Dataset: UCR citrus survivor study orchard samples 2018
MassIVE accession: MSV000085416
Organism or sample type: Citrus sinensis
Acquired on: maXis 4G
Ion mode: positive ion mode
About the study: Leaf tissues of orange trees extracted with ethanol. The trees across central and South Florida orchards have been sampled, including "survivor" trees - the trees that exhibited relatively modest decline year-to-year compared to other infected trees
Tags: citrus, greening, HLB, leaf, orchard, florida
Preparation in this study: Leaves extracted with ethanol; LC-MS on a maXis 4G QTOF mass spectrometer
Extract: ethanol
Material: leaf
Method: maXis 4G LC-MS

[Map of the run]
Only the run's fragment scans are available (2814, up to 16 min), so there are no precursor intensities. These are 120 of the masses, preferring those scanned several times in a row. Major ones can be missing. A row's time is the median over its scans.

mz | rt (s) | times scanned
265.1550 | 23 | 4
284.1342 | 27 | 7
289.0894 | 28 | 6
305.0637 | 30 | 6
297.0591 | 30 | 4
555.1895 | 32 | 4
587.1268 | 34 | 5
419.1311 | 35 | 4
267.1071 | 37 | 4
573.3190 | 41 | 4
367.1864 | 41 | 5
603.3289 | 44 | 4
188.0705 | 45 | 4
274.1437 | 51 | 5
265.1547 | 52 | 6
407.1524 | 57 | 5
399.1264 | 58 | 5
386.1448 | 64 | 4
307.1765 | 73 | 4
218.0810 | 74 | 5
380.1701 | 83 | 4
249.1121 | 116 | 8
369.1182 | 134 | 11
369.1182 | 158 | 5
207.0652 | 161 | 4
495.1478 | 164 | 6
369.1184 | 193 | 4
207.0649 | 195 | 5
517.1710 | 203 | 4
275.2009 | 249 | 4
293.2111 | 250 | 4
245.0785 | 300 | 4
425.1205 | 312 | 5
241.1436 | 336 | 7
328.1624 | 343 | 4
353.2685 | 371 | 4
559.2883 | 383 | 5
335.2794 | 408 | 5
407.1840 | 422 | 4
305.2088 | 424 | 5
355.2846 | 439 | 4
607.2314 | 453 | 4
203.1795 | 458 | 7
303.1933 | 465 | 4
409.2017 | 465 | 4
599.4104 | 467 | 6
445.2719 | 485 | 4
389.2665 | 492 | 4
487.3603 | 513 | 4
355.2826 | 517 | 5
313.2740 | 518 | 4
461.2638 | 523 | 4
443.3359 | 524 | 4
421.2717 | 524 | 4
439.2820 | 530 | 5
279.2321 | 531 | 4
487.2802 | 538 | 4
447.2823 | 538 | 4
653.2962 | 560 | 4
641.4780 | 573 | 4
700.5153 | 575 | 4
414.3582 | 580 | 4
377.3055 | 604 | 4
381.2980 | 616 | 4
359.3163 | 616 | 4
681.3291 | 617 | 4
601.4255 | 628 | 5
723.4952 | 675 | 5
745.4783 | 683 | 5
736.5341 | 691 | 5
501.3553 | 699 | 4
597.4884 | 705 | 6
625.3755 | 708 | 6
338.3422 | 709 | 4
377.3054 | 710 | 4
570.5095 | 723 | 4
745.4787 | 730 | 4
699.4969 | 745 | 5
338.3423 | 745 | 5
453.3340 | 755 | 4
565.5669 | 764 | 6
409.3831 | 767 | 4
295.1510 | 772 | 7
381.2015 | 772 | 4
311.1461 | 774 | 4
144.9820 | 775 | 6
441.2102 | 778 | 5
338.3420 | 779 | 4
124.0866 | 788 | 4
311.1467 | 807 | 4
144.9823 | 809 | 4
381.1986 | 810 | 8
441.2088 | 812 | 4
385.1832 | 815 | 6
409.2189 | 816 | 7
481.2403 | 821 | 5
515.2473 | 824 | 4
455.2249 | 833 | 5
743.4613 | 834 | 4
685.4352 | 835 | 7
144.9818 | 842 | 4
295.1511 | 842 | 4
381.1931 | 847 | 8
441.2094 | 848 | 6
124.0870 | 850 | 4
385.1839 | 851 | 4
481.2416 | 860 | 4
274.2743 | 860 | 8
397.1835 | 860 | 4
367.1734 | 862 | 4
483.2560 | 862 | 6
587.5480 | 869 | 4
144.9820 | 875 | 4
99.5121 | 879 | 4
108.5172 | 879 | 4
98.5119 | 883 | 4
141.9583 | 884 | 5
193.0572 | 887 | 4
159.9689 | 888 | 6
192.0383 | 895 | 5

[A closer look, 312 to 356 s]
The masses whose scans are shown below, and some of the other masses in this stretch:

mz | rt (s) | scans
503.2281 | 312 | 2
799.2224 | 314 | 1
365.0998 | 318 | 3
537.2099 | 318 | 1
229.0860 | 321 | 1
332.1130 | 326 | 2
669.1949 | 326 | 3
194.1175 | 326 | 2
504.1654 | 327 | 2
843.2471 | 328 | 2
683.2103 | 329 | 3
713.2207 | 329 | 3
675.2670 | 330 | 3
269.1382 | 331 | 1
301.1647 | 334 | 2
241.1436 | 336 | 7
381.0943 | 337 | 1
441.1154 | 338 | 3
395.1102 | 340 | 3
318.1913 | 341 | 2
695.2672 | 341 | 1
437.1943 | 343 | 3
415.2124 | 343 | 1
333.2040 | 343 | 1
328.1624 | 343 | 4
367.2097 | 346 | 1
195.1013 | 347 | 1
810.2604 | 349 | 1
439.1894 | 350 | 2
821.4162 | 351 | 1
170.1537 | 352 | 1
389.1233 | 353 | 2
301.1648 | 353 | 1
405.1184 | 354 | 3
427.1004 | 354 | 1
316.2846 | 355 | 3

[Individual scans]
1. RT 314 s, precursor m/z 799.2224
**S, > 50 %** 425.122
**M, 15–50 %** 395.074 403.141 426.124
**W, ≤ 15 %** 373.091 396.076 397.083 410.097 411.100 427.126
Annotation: Ion formula probably C40H40NaO16+.
Peak assignments:
- 373.091 = C19H17O8+

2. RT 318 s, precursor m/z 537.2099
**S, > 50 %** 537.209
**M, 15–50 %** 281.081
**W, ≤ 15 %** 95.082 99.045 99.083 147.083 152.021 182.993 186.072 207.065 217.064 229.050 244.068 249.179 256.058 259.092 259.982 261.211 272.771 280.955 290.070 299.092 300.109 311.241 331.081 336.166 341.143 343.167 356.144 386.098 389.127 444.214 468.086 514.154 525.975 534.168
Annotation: Ion formula probably C28H34NaO9+. This scan alone may not settle the call.
Peak assignments:
- 99.045 = C5H7O2+
- 207.065 = C11H11O4+
- 217.064 = C16H9O+
- 256.058 = C11H12O7+•
- 281.081 = C17H13O4+
- 299.092 = C17H15O5+
- 331.081 = C17H15O7+
- 343.167 = C22H24NaO2+
- 537.209 = precursor

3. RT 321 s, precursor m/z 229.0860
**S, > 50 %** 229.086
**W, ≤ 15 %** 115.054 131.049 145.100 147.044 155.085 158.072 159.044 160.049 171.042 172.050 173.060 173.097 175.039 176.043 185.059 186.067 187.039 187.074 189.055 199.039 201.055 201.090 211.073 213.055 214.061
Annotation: Ion C14H13O3+, likely [M+H]+ of C14H12O3; structure open.
Peak assignments:
- 115.054 = C9H7+
- 131.049 = C9H7O+ (loss of C5H6O2)
- 145.100 = C11H13+ (loss of C3O3)
- 147.044 = C9H7O2+ (loss of C5H6O)
- 155.085 = C12H11+ (loss of C2H2O3)
- 159.044 = C10H7O2+ (loss of C4H6O)
- 173.060 = C11H9O2+ (loss of C3H4O)
- 175.039 = C10H7O3+ (loss of C4H6)
- 185.059 = C12H9O2+ (loss of C2H4O)
- 187.039 = C11H7O3+ (loss of C3H6)
- 187.074 = C12H11O2+ (loss of C2H2O)
- 189.055 = C11H9O3+ (loss of C3H4)
- 199.039 = C12H7O3+ (loss of C2H6)
- 201.055 = C12H9O3+ (loss of C2H4)
- 201.090 = C13H13O2+ (loss of CO)
- 213.055 = C13H9O3+ (loss of CH4)
- 214.061 = C13H10O3+•
- 229.086 = precursor
Chance of each structure for C14H12O3 [M+H]+:
- 19% Seselin, CC1(C)C=Cc2c(ccc3ccc(=O)oc23)O1
- 11% Xanthyletin, CC1(C)C=Cc2cc3ccc(=O)oc3cc2O1
- 70% other

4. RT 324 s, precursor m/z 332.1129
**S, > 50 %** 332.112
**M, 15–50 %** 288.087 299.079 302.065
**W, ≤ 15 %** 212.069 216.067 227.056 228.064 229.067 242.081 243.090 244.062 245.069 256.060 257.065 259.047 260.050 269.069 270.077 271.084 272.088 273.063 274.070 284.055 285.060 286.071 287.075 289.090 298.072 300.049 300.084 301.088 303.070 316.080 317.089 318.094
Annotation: Ion C17H18NO6+, likely [M+H]+ of C17H17NO6; structure open.
Peak assignments:
- 228.064 = C13H10NO3+
- 242.081 = C14H12NO3+ (loss of C3H6O3)
- 245.069 = C13H11NO4+•
- 256.060 = C14H10NO4+ (loss of C3H8O2)
- 270.077 = C15H12NO4+ (loss of C2H6O2)
- 271.084 = C15H13NO4+•
- 274.070 = C14H12NO5+ (loss of C3H6O)
- 284.055 = C15H10NO5+
- 286.071 = C15H12NO5+ (loss of C2H6O)
- 288.087 = C15H14NO5+ (loss of C2H4O)
- 299.079 = C16H13NO5+•
- 302.065 = C15H12NO6+ (loss of C2H6)
- 316.080 = C16H14NO6+ (loss of CH4)
- 317.089 = C16H15NO6+•
- 332.112 = precursor

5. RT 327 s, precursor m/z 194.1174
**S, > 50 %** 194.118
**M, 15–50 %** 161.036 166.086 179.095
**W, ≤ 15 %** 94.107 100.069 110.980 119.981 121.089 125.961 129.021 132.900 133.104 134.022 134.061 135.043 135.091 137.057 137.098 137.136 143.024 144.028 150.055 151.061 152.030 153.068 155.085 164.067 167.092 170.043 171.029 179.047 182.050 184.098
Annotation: [M+H]+ of C11H15NO2; a weak lead is Ethyl 4-(dimethylamino)benzoate, CCOC(=O)c1ccc(N(C)C)cc1 or something close to it.

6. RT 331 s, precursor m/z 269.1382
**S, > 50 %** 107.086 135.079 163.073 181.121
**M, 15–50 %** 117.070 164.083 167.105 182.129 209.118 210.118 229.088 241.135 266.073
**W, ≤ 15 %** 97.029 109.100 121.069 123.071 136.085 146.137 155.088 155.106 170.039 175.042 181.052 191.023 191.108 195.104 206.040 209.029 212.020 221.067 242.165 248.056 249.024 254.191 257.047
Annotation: Ion formula probably C14H21O5+. This scan alone may not settle the call. Some main peaks are unassigned, so the spectrum may be mixed.

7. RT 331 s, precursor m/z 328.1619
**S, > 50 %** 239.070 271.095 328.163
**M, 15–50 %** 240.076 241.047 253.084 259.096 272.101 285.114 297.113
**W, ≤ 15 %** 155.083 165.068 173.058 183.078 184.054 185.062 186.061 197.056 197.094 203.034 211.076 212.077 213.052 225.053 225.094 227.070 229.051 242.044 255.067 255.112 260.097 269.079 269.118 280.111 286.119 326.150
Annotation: Probably not a sample metabolite as such: calcium adduct ion, CaC15H30NO2S+.

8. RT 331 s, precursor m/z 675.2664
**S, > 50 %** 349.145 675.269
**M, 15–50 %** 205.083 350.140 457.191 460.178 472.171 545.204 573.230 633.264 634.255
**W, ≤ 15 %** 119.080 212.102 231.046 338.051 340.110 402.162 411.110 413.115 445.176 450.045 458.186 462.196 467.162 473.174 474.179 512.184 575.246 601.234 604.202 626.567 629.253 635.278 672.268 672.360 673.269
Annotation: Unassigned.

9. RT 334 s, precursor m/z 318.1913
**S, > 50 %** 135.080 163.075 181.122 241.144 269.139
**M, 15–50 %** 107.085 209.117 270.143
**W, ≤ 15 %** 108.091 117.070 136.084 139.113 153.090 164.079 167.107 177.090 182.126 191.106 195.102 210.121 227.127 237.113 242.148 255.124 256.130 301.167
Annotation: Ion C15H28NO6+, likely [M+NH4]+ of C15H24O6; structure open.
Peak assignments:
- 107.085 = C8H11+
- 135.080 = C9H11O+
- 163.075 = C10H11O2+
- 167.107 = C10H15O2+
- 181.122 = C11H17O2+
- 191.106 = C12H15O2+
- 209.117 = C12H17O3+
- 227.127 = C12H19O4+ (loss of C3H9NO2)
- 241.144 = C13H21O4+ (loss of C2H7NO2)
- 269.139 = C14H21O5+

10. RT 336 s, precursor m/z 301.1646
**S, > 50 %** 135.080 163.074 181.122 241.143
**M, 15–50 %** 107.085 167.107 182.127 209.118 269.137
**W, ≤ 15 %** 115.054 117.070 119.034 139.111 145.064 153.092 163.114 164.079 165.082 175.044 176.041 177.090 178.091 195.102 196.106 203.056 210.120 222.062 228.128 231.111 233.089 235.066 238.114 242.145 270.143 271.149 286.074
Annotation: Composition C15H25O6+; not identified further. This ion alone may not settle the call.
Peak assignments:
- 107.085 = C8H11+
- 115.054 = C9H7+
- 117.070 = C9H9+
- 135.080 = C9H11O+
- 139.111 = C9H15O+
- 145.064 = C10H9O+
- 153.092 = C9H13O2+
- 163.074 = C10H11O2+
- 167.107 = C10H15O2+
- 181.122 = C11H17O2+
- 195.102 = C11H15O3+
- 241.143 = C13H21O4+ (loss of C2H4O2)
- 269.137 = C14H21O5+ (loss of CH4O)

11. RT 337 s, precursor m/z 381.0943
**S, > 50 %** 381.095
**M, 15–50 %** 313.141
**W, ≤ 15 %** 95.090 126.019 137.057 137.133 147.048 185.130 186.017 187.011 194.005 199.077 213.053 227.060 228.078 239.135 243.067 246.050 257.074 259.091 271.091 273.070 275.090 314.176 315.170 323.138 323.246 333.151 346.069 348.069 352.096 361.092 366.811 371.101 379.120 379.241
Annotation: Ion formula probably C19H18NaO7+. This scan alone may not settle the call.

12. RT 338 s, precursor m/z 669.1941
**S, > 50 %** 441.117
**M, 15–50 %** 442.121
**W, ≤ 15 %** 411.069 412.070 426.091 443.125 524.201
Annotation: Ion formula probably C34H33N6O5S2+. This scan alone may not settle the call.

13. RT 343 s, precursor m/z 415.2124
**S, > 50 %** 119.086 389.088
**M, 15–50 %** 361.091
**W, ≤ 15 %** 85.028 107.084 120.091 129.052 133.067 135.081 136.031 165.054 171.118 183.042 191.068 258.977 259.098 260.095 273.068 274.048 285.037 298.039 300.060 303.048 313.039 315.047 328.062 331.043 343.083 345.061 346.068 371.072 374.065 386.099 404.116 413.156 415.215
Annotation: Composition C24H31O6+; not identified further. Some main peaks are unassigned, so the spectrum may be mixed.

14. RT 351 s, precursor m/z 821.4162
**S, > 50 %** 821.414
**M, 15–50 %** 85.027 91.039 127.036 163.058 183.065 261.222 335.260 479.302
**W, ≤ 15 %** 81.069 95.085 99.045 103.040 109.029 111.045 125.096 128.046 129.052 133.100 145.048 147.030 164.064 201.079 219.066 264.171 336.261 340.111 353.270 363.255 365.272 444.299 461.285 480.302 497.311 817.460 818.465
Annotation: Ion formula probably C39H65O18+. This scan alone may not settle the call.

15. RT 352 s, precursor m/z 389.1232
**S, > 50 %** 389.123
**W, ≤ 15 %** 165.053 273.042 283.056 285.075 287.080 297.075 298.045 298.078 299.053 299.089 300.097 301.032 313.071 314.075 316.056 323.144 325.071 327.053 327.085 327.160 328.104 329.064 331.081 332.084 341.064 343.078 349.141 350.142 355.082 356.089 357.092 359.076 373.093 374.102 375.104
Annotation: Artemetin, COc1ccc(-c2oc3cc(OC)c(OC)c(O)c3c(=O)c2OC)cc1OC or a close isomer (C20H20O8, [M+H]+).
Peak assignments:
- 285.075 = C16H13O5+
- 297.075 = C17H13O5+ (loss of C3H8O3)
- 313.071 = C17H13O6+ (loss of C3H8O2)
- 316.056 = C16H12O7+•
- 325.071 = C18H13O6+
- 327.085 = C18H15O6+ (loss of C2H6O2)
- 329.064 = C17H13O7+ (loss of C3H8O)
- 331.081 = C17H15O7+ (loss of C3H6O)
- 341.064 = C18H13O7+
- 356.089 = C19H16O7+•
- 359.076 = C18H15O8+ (loss of C2H6)
- 389.123 = precursor
Chance of each structure for C20H20O8 [M+H]+:
- 21% Artemetin, COc1ccc(-c2oc3cc(OC)c(OC)c(O)c3c(=O)c2OC)cc1OC
- 79% other

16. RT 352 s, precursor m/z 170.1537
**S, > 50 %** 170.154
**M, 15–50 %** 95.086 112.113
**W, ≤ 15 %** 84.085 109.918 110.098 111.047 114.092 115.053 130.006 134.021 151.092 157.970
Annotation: Ion formula probably C10H20NO+.

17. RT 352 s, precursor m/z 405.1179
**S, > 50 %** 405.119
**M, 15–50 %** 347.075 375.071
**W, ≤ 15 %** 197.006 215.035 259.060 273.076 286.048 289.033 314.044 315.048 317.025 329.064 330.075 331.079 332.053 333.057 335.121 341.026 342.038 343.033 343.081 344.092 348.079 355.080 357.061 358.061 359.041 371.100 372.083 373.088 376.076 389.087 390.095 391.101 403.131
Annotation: Composition C20H21O9+; not identified further. Class: Flavonoids.
Peak assignments:
- 259.060 = C14H11O5+
- 273.076 = C15H13O5+
- 289.033 = C14H9O7+
- 315.048 = C16H11O7+ (loss of C4H10O2)
- 329.064 = C17H13O7+ (loss of C3H8O2)
- 332.053 = C16H12O8+•
- 343.081 = C18H15O7+ (loss of C2H6O2)
- 347.075 = C17H15O8+ (loss of C3H6O)
- 355.080 = C19H15O7+
- 357.061 = C18H13O8+
- 372.083 = C19H16O8+•
- 375.071 = C18H15O9+ (loss of C2H6)
- 389.087 = C19H17O9+ (loss of CH4)
- 390.095 = C19H18O9+•
- 391.101 = C19H19O9+ (loss of CH2)
- 405.119 = precursor

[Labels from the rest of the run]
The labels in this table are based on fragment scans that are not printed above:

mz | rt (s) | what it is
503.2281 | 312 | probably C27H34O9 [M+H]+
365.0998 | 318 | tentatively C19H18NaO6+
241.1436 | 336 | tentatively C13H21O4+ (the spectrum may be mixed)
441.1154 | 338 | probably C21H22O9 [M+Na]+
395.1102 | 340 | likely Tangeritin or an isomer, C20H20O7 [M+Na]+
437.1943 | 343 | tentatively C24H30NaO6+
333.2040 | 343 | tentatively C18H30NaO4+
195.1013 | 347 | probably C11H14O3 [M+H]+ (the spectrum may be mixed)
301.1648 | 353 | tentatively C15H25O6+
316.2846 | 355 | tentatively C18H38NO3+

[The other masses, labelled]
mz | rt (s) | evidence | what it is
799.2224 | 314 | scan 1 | tentatively C40H40NaO16+
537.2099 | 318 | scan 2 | tentatively C28H34NaO9+
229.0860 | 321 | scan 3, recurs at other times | probably C14H12O3 [M+H]+ (perhaps background, or a peak's tail)
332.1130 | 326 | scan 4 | probably C17H17NO6 [M+H]+
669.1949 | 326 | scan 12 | tentatively C34H33N6O5S2+
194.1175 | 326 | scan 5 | tentatively Ethyl 4-(dimethylamino)benzoate or an isomer, C11H15NO2 [M+H]+
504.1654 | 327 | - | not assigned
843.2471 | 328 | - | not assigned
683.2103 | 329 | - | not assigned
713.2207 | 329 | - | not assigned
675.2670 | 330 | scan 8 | not assigned
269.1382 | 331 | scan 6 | tentatively C14H21O5+ (the spectrum may be mixed)
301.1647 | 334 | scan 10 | probably C15H25O6+
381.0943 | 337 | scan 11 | tentatively C19H18NaO7+
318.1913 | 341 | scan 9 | probably C15H24O6 [M+NH4]+
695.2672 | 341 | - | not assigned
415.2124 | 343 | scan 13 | probably C24H31O6+ (the spectrum may be mixed)
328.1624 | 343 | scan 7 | probably a calcium adduct ion
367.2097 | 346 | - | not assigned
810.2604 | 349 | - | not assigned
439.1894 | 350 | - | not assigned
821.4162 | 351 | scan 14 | tentatively C39H65O18+
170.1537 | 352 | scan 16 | tentatively C10H20NO+
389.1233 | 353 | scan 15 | Artemetin or an isomer, C20H20O8 [M+H]+
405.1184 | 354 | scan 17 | C20H21O9+
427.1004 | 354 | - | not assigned